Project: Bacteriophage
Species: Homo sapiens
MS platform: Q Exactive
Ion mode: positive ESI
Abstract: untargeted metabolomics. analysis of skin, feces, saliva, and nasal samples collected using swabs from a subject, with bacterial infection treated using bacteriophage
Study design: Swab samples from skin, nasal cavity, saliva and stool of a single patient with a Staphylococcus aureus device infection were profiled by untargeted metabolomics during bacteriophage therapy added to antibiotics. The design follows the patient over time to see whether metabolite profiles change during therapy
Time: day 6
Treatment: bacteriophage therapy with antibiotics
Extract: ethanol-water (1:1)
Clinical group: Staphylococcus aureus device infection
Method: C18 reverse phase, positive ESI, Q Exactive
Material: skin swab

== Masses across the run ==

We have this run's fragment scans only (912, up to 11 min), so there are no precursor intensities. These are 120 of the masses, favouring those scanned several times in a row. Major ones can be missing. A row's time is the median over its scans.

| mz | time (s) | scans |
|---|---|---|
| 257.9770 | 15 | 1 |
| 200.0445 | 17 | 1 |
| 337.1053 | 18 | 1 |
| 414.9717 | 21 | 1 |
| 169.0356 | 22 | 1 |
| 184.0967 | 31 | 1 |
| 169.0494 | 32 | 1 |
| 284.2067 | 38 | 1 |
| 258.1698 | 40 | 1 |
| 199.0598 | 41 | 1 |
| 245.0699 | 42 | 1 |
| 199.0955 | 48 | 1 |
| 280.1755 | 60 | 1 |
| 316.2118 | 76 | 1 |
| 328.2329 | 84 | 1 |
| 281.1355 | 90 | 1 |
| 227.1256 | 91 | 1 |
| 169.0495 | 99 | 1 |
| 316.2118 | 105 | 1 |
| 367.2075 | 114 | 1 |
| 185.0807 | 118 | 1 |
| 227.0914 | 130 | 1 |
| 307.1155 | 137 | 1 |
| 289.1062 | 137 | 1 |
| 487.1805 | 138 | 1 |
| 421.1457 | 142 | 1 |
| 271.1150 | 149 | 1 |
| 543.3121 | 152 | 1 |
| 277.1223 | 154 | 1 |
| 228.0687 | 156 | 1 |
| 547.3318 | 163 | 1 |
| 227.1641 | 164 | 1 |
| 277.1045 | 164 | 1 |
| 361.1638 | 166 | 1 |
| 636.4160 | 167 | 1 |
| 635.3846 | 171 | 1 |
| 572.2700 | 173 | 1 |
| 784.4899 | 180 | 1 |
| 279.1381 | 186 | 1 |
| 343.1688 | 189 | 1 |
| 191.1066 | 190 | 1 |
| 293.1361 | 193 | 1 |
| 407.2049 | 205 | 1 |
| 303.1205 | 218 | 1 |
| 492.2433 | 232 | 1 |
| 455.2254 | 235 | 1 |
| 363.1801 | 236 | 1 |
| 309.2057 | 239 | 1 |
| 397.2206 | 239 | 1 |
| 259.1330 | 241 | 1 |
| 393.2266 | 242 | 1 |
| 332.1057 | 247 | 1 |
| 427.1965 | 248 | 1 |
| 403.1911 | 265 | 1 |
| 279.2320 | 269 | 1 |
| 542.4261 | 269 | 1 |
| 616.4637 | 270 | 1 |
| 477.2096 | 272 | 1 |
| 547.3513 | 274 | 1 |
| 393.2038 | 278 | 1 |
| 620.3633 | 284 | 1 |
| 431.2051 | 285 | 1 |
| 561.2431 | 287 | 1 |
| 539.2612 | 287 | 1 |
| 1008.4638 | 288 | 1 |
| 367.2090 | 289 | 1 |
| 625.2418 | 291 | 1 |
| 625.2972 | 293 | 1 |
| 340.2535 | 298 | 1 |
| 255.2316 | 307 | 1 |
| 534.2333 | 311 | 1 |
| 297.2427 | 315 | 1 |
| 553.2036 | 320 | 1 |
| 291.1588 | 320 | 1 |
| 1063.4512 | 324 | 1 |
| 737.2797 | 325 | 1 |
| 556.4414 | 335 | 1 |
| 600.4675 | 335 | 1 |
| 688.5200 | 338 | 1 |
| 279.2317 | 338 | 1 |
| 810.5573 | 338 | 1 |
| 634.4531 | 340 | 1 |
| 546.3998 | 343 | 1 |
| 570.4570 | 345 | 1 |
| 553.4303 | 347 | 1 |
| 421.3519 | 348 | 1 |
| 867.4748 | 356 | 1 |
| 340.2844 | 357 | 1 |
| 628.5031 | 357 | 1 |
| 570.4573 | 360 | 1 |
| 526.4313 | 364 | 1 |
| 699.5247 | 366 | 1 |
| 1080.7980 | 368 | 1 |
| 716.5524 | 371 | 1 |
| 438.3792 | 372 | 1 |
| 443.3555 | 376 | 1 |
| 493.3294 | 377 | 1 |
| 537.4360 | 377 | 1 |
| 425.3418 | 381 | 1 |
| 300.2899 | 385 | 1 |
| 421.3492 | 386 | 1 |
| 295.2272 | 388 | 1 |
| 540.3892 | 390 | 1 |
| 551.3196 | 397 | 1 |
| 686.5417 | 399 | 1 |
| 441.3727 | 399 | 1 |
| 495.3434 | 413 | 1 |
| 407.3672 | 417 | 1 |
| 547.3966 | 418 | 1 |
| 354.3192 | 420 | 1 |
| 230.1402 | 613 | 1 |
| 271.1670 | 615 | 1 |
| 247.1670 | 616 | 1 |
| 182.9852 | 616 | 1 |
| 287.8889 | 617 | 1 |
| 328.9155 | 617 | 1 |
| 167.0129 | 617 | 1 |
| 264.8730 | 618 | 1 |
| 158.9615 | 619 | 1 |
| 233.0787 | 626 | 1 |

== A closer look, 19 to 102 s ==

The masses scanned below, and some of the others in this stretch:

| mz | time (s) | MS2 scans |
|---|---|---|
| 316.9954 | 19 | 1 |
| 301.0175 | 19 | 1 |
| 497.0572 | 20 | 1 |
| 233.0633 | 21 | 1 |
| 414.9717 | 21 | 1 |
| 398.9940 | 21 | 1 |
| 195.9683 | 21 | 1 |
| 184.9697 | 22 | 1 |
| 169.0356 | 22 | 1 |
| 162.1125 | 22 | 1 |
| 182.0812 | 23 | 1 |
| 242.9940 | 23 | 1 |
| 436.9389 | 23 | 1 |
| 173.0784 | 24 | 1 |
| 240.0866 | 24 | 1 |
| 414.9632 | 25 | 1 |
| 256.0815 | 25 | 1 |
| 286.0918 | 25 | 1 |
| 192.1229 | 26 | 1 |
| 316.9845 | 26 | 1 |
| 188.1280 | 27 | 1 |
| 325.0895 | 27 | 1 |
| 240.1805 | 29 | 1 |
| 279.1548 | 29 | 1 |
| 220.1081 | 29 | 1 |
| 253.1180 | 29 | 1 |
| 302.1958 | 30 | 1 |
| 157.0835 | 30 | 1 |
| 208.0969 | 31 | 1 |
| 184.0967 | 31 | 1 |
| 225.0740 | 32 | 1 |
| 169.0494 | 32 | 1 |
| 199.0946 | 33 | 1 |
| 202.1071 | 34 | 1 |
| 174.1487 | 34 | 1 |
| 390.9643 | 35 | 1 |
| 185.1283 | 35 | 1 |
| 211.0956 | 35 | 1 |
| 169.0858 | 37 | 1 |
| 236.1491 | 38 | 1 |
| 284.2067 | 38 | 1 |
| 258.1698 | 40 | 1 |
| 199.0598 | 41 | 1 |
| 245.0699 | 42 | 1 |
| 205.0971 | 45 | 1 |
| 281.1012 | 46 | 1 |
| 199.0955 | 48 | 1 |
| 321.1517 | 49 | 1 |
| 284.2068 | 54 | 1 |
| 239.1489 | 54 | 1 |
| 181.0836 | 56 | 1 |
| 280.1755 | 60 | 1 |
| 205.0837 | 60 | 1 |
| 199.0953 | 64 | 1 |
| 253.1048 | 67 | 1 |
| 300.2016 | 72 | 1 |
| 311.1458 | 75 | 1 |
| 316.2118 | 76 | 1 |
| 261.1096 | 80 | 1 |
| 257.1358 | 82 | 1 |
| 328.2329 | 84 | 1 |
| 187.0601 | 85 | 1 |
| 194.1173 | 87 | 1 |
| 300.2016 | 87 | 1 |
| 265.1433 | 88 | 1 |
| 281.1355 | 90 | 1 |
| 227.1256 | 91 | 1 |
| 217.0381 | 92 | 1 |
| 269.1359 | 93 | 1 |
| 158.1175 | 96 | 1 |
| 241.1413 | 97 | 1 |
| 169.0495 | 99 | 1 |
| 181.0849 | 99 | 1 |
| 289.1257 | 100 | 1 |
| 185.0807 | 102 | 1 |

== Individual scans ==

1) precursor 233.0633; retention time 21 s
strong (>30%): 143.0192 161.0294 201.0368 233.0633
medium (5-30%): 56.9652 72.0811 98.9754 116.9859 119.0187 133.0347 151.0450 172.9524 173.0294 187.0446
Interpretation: Precursor loses CH4O to 201.0368.

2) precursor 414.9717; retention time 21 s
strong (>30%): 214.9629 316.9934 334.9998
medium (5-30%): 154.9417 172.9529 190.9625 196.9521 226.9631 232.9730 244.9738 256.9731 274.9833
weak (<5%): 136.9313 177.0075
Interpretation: Reads as inorganic or metal-containing ion. (p = 0.80)

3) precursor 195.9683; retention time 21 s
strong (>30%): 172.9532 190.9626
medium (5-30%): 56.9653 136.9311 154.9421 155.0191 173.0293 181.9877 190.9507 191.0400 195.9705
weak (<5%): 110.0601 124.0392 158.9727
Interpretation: Reads as inorganic or metal-containing ion. (p = 0.80)

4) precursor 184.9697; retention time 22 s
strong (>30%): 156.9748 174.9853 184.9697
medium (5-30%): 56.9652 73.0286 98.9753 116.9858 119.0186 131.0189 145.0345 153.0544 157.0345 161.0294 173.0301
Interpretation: Reads as inorganic or metal-containing ion. (p = 0.80)

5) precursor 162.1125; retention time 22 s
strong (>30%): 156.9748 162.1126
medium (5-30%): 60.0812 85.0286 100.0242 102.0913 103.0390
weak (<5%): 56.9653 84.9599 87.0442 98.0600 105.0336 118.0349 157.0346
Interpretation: Composition C7H16NO3+; not identified further. (p = 0.99).
Peak assignments: 60.0812: C3H10N+; 85.0286: C4H5O2+; 87.0442: C4H7O2+ (C3H9NO lost); 98.0600: C5H8NO+; 102.0913: C5H12NO+ (C2H4O2 lost); 103.0390: C4H7O3+ (C3H9N lost); 162.1126: C7H16NO3+ precursor

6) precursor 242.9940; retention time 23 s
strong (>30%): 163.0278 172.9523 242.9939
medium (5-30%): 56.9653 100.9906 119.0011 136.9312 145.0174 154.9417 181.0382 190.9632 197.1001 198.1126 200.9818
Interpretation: Likely calcium adduct ion: CaC5H12O6Cl+. (p = 0.77)

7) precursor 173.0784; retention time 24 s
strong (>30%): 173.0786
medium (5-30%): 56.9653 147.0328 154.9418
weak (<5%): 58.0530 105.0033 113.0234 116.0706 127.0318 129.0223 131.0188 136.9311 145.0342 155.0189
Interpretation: Fragments with one fitting formula: 116.0706 C5H10NO2+, 113.0234 C5H5O3+.

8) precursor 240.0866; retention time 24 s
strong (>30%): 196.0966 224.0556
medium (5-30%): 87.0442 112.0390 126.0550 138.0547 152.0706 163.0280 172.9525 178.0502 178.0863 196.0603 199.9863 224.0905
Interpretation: Ion formula probably C11H14NO5+. (p = 0.81).
Peak assignments: 87.0442: C4H7O2+; 112.0390: C5H6NO2+; 126.0550: C6H8NO2+; 138.0547: C7H8NO2+; 152.0706: C8H10NO2+ (C3H4O3 lost); 178.0502: C9H8NO3+ (C2H6O2 lost); 178.0863: C10H12NO2+ (CH2O3 lost); 196.0603: C9H10NO4+ (C2H4O lost); 196.0966: C10H14NO3+ (CO2 lost); 224.0556: C10H10NO5+ (CH4 lost)

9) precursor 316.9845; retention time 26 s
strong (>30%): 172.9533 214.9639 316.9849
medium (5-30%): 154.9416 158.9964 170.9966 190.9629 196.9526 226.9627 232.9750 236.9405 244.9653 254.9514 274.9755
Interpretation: Reads as inorganic or metal-containing ion. (p = 0.80)

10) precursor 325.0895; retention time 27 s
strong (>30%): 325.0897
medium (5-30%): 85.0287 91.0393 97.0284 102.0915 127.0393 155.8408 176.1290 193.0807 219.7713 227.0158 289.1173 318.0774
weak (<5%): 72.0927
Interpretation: Ion formula probably C13H18NaO8+. This ion alone may not settle the call.

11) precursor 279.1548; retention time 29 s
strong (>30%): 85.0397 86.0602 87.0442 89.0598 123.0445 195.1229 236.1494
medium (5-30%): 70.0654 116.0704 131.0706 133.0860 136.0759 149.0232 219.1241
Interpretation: Ion formula probably C11H23N2O6+. (p = 0.82). Likely class: Carboxylic acids and derivatives.
Peak assignments: 70.0654: C4H8N+; 85.0397: C3H5N2O+; 86.0602: C4H8NO+; 87.0442: C4H7O2+; 89.0598: C4H9O2+; 116.0704: C5H10NO2+; 123.0445: C7H7O2+; 131.0706: C6H11O3+; 133.0860: C6H13O3+; 136.0759: C8H10NO+; 149.0232: C8H5O3+; 195.1229: C8H19O5+ (C3H4N2O lost); 236.1494: C10H22NO5+ (HNCO lost)

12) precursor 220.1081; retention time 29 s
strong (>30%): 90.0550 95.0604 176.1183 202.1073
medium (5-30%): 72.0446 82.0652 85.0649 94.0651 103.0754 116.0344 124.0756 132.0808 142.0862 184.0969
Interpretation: C11H14N3O2+; most likely C11H13N3O2 as [M+H]+. No structure assigned. (p = 0.81).
Peak assignments: 72.0446: C3H6NO+; 82.0652: C5H8N+; 85.0649: C5H9O+; 90.0550: C3H8NO2+; 94.0651: C6H8N+; 95.0604: C5H7N2+; 103.0754: C5H11O2+; 124.0756: C7H10NO+ (C4H4N2O lost); 132.0808: C9H10N+ (C2H4N2O2 lost); 142.0862: C7H12NO2+ (C4H2N2 lost); 176.1183: C10H14N3+ (CO2 lost)

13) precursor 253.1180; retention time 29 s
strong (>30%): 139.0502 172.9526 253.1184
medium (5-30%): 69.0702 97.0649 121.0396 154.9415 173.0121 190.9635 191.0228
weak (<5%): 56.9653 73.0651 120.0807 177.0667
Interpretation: C12H17N2O4+; most likely C12H16N2O4 as [M+H]+. No structure assigned.

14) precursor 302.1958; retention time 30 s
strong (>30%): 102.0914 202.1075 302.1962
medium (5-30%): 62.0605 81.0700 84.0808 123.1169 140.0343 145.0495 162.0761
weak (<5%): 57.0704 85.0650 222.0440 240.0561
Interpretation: [M+H]+ of C15H27NO5; a weak lead is CC1(C)CC(OC(=O)CCC(=O)O)CC(C)(C)N1CCO or something close to it. (p = 0.50).
Peak assignments: 62.0605: C2H8NO+; 81.0700: C6H9+; 84.0808: C5H10N+; 85.0650: C5H9O+; 102.0914: C5H12NO+; 123.1169: C9H15+; 140.0343: C6H6NO3+; 145.0495: C6H9O4+; 162.0761: C6H12NO4+; 202.1075: C9H16NO4+; 302.1962: C15H28NO5+ precursor

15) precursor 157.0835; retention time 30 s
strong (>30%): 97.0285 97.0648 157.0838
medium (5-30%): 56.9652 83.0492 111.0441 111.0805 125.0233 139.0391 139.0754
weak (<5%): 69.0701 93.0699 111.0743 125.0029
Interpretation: Ion formula probably C6H14NaO3+. This spectrum alone may not be enough to confirm it.

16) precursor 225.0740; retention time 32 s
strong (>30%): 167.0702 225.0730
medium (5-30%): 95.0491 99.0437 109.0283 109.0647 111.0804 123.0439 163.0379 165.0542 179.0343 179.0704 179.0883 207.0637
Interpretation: Precursor loses H2O to 207.0637, C2H4O2 to 165.0542. Fragments with one fitting formula: 123.0439 C7H7O2+, 111.0804 C7H11O+, 109.0647 C7H9O+, 109.0283 C6H5O2+, 95.0491 C6H7O+.

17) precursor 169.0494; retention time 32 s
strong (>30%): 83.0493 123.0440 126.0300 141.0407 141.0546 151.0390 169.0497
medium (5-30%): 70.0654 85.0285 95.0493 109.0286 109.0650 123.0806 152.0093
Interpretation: Precursor loses H2O to 151.0390, CO to 141.0546, CH2O2 to 123.0440, C3H2O3 to 83.0493. Fragments with one fitting formula: 141.0546 C7H9O3+, 123.0440 C7H7O2+, 109.0650 C7H9O+, 109.0286 C6H5O2+, 95.0493 C6H7O+, 85.0285 C4H5O2+, 83.0493 C5H7O+.

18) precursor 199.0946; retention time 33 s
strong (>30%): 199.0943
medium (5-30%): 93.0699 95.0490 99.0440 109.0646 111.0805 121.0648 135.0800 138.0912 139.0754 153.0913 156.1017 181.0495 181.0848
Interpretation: Ion formula probably C8H16NaO4+. This ion alone may not settle the call.

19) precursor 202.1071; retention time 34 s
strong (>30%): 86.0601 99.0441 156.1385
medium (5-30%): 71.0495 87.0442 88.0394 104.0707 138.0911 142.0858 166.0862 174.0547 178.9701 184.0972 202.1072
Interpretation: Likely 4-(4-oxopentanoylamino)butanoic acid, CC(=O)CCC(=O)NCCCC(=O)O (C9H15NO4, [M+H]+). (p = 0.77). Likely class: Carboxylic acids and derivatives.
Peak assignments: 71.0495: C4H7O+ from *CCC(C)=O; 86.0601: C4H8NO+; 87.0442: C4H7O2+ from *CCCC(=O)O; 88.0394: C3H6NO2+; 99.0441: C5H7O2+ from *C(=O)CCC(C)=O; 104.0707: C4H10NO2+ from *NCCCC(=O)O; 138.0911: C8H12NO+ (CH2O2 + H2O lost); 142.0858: C7H12NO2+ from *CCNC(=O)CCC(C)=O; 166.0862: C9H12NO2+ (2 H2O lost); 184.0972: C9H14NO3+ (H2O lost); 202.1072: C9H16NO4+ precursor
Possible structures for C9H15NO4 [M+H]+ (probability): 4-(4-oxopentanoylamino)butanoic acid, CC(=O)CCC(=O)NCCCC(=O)O 0.77; other 0.23

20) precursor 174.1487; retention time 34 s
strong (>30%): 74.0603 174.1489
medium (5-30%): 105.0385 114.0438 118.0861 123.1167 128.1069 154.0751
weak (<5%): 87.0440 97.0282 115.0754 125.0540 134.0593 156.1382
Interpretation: [M+H]+ of C9H19NO2; best candidate, uncertain: CC1(C)CC(O)CC(C)(C)N1O. (p = 0.65).
Peak assignments: 74.0603: C3H8NO+; 87.0440: C4H7O2+ (C5H13N lost); 115.0754: C6H11O2+ (C3H9N lost); 118.0861: C5H12NO2+ (C4H8 lost); 128.1069: C7H14NO+ (C2H6O lost); 156.1382: C9H18NO+ (H2O lost); 174.1489: C9H20NO2+ precursor
Possible structures for C9H19NO2 [M+H]+ (probability): CC1(C)CC(O)CC(C)(C)N1O 0.65; (1-hydroxy-2,2,5,5-tetramethylpyrrolidin-3-yl)methanol, CC1(C)CC(CO)C(C)(C)N1O 0.06; other 0.29

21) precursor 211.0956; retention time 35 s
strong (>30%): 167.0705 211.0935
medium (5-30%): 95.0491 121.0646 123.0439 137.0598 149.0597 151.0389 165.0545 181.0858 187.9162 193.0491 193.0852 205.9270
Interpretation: Precursor loses CH2O to 181.0858. Formula candidates: C11H15O4+, score 0.82. Top candidate: [M+H]+ of C11H14O4. If C11H15O4+: peaks explained: 193.0852 C11H13O3+, 181.0858 C10H13O3+, 167.0705 C9H11O3+, 165.0545 C9H9O3+, 151.0389 C8H7O3+, 149.0597 C9H9O2+, 137.0598 C8H9O2+, 123.0439 C7H7O2+, 121.0646 C8H9O+, 95.0491 C6H7O+.

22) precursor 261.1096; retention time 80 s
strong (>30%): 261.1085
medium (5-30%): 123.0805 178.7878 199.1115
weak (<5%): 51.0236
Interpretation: Ion formula probably C13H18NaO4+. This scan alone may not settle the call.

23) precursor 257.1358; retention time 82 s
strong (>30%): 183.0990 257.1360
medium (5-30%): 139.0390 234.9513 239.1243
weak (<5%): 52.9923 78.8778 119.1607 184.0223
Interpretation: Ion formula probably C11H22NaO5+. (p = 0.71).
Peak assignments: 183.0990: C8H16NaO3+ (C3H6O2 lost); 257.1360: C11H22NaO5+ precursor
Possible structures for C11H22O5 [M+Na]+ (probability): Methyl 3,7,9-trihydroxydecanoate, COC(=O)CC(O)CCCC(O)CC(C)O 0.11; Xylarioic acid B, CCC(C)C(O)C(C)(O)C(O)C(C)C(=O)O 0.06; other 0.83

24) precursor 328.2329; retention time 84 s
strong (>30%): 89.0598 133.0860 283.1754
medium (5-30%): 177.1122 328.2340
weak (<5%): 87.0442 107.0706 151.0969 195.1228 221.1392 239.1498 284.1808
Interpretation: [M+NH4]+ of C14H30O7; best candidate, uncertain: CCOCCOCCOCCOCCOCCOCCO. (p = 0.63). Likely class: Organooxygen compounds.
Peak assignments: 89.0598: C4H9O2+; 133.0860: C6H13O3+; 177.1122: C8H17O4+; 195.1228: C8H19O5+; 239.1498: C10H23O6+ (C4H11NO lost); 283.1754: C12H27O7+ (C2H7N lost); 328.2340: C14H34NO7+ precursor
Possible structures for C14H30O7 [M+NH4]+ (probability): CCOCCOCCOCCOCCOCCOCCO 0.63; other 0.37

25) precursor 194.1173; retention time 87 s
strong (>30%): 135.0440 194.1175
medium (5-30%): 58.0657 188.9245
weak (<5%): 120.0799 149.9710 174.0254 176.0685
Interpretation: C11H16NO2+; most likely C11H16NO2 as [M]+. No structure assigned. (p = 0.86).
Peak assignments: 58.0657: C3H8N+; 135.0440: C8H7O2+ (C3H9N lost); 194.1175: C11H16NO2+ precursor
Possible structures for C11H16NO2 [M]+ (probability): (4-carboxyphenyl)methyl-trimethylazanium, C[N+](C)(C)Cc1ccc(C(=O)O)cc1 0.51; (3-carboxyphenyl)methyl-trimethylazanium, C[N+](C)(C)Cc1cccc(C(=O)O)c1 0.06; other 0.43

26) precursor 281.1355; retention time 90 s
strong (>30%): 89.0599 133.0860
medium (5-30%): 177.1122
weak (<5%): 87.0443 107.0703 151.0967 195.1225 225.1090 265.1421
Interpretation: Ion formula probably C13H22NaO5+. This ion alone may not settle the call. (p = 0.72).
Peak assignments: 89.0599: C4H9O2+; 133.0860: C6H13O3+; 177.1122: C8H17O4+

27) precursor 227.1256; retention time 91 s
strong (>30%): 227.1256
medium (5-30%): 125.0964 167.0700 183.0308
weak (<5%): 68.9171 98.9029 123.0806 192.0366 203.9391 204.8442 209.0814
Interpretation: No confident match or formula.

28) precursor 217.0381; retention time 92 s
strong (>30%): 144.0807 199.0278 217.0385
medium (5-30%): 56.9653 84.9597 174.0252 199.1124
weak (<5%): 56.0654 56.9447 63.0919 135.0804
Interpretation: Precursor loses H2O to 199.0278.

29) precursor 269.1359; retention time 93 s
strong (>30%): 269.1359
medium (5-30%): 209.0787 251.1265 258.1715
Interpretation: Ion formula probably C12H22NaO5+. (p = 0.88).
Peak assignments: 209.0787: C9H14NaO4+ (C3H8O lost); 251.1265: C12H20NaO4+ (H2O lost); 269.1359: C12H22NaO5+ precursor

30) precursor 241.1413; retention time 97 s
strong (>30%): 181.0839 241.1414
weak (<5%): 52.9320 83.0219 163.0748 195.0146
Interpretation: Ion formula probably C11H22NaO4+. This scan alone may not settle the call. (p = 0.80).
Peak assignments: 181.0839: C8H14NaO3+ (C3H8O lost); 241.1414: C11H22NaO4+ precursor

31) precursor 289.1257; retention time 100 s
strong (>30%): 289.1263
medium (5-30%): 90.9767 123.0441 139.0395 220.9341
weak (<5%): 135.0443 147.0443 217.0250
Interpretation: Fragments with one fitting formula: 123.0441 C7H7O2+.

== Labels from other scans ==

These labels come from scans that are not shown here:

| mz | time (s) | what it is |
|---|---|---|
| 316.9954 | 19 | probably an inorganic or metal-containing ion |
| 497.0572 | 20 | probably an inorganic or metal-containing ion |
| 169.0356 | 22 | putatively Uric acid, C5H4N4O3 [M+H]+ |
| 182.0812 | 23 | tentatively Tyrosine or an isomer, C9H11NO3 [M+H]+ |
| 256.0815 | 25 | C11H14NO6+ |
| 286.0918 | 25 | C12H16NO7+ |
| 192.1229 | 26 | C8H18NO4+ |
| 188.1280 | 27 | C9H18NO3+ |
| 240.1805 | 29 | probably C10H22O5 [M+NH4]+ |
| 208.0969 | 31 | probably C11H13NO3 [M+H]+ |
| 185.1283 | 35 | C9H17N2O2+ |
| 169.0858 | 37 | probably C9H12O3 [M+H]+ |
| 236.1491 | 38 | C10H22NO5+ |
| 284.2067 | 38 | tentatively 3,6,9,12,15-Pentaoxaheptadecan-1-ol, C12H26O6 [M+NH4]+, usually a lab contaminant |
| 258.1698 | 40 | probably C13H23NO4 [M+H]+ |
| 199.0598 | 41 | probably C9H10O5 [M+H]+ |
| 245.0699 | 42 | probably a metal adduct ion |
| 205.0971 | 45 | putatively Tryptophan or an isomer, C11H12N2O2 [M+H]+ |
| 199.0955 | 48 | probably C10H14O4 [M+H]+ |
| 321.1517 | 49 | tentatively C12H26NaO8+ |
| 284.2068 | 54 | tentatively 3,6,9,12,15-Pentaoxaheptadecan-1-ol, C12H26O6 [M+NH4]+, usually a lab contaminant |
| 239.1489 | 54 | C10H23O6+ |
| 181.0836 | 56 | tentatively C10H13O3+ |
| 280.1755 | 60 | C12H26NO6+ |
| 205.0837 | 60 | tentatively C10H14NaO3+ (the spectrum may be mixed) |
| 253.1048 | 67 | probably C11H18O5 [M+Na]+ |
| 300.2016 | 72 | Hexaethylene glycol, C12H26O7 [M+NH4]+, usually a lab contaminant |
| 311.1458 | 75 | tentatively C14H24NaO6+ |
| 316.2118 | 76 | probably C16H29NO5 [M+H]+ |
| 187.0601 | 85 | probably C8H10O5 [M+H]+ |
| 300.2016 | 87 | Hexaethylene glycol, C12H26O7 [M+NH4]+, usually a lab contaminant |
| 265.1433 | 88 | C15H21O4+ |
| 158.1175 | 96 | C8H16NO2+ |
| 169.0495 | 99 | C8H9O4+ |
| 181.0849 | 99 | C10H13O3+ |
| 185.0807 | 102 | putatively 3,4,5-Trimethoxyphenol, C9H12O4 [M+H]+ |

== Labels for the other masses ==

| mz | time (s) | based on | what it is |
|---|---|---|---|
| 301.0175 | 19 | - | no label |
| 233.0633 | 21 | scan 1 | no label |
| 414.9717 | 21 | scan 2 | probably an inorganic or metal-containing ion |
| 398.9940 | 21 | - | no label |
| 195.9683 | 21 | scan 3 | probably an inorganic or metal-containing ion |
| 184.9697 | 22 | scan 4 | probably an inorganic or metal-containing ion |
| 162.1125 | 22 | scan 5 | C7H16NO3+ |
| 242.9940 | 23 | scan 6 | probably a calcium adduct ion |
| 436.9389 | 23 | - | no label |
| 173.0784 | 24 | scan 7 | no label |
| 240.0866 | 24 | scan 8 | tentatively C11H14NO5+ |
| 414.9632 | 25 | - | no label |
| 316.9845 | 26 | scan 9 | probably an inorganic or metal-containing ion |
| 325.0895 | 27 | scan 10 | tentatively C13H18NaO8+ |
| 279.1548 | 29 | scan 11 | tentatively C11H23N2O6+ |
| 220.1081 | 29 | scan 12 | probably C11H13N3O2 [M+H]+ |
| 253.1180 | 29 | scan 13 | probably C12H16N2O4 [M+H]+ |
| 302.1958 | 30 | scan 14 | tentatively CC1(C)CC(OC(=O)CCC(=O)O)CC(C)(C)N1CCO or an isomer, C15H27NO5 [M+H]+, usually a lab contaminant |
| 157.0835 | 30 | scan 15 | tentatively C6H14NaO3+ |
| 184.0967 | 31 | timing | probably [M+H-H2O]+ of the molecule that gives 202.1071 (likely 4-(4-oxopentanoylamino)butanoic acid) |
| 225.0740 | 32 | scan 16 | no label |
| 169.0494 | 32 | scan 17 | no label |
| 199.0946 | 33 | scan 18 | tentatively C8H16NaO4+ |
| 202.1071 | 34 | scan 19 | likely 4-(4-oxopentanoylamino)butanoic acid, C9H15NO4 [M+H]+ |
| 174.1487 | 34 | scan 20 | tentatively CC1(C)CC(O)CC(C)(C)N1O, C9H19NO2 [M+H]+ |
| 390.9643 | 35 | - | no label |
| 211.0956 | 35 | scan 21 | no label |
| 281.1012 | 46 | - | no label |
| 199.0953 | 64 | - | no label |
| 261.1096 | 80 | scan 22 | tentatively C13H18NaO4+ |
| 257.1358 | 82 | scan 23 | tentatively C11H22NaO5+ |
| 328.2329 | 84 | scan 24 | tentatively CCOCCOCCOCCOCCOCCOCCO, C14H30O7 [M+NH4]+, usually a lab contaminant |
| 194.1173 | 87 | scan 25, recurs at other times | probably C11H16NO2 [M]+ (perhaps background, or a peak's tail) |
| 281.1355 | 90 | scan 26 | tentatively C13H22NaO5+ |
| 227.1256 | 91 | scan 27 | no label |
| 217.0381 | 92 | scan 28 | no label |
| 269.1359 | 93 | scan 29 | tentatively C12H22NaO5+ |
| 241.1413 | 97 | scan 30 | tentatively C11H22NaO4+ |
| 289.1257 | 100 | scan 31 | no label |

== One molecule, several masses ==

- At 34 s, 2 masses probably come from one molecule, likely 4-(4-oxopentanoylamino)butanoic acid (C9H15NO4): 202.1071 [M+H]+ and 184.0967 [M+H-H2O]+.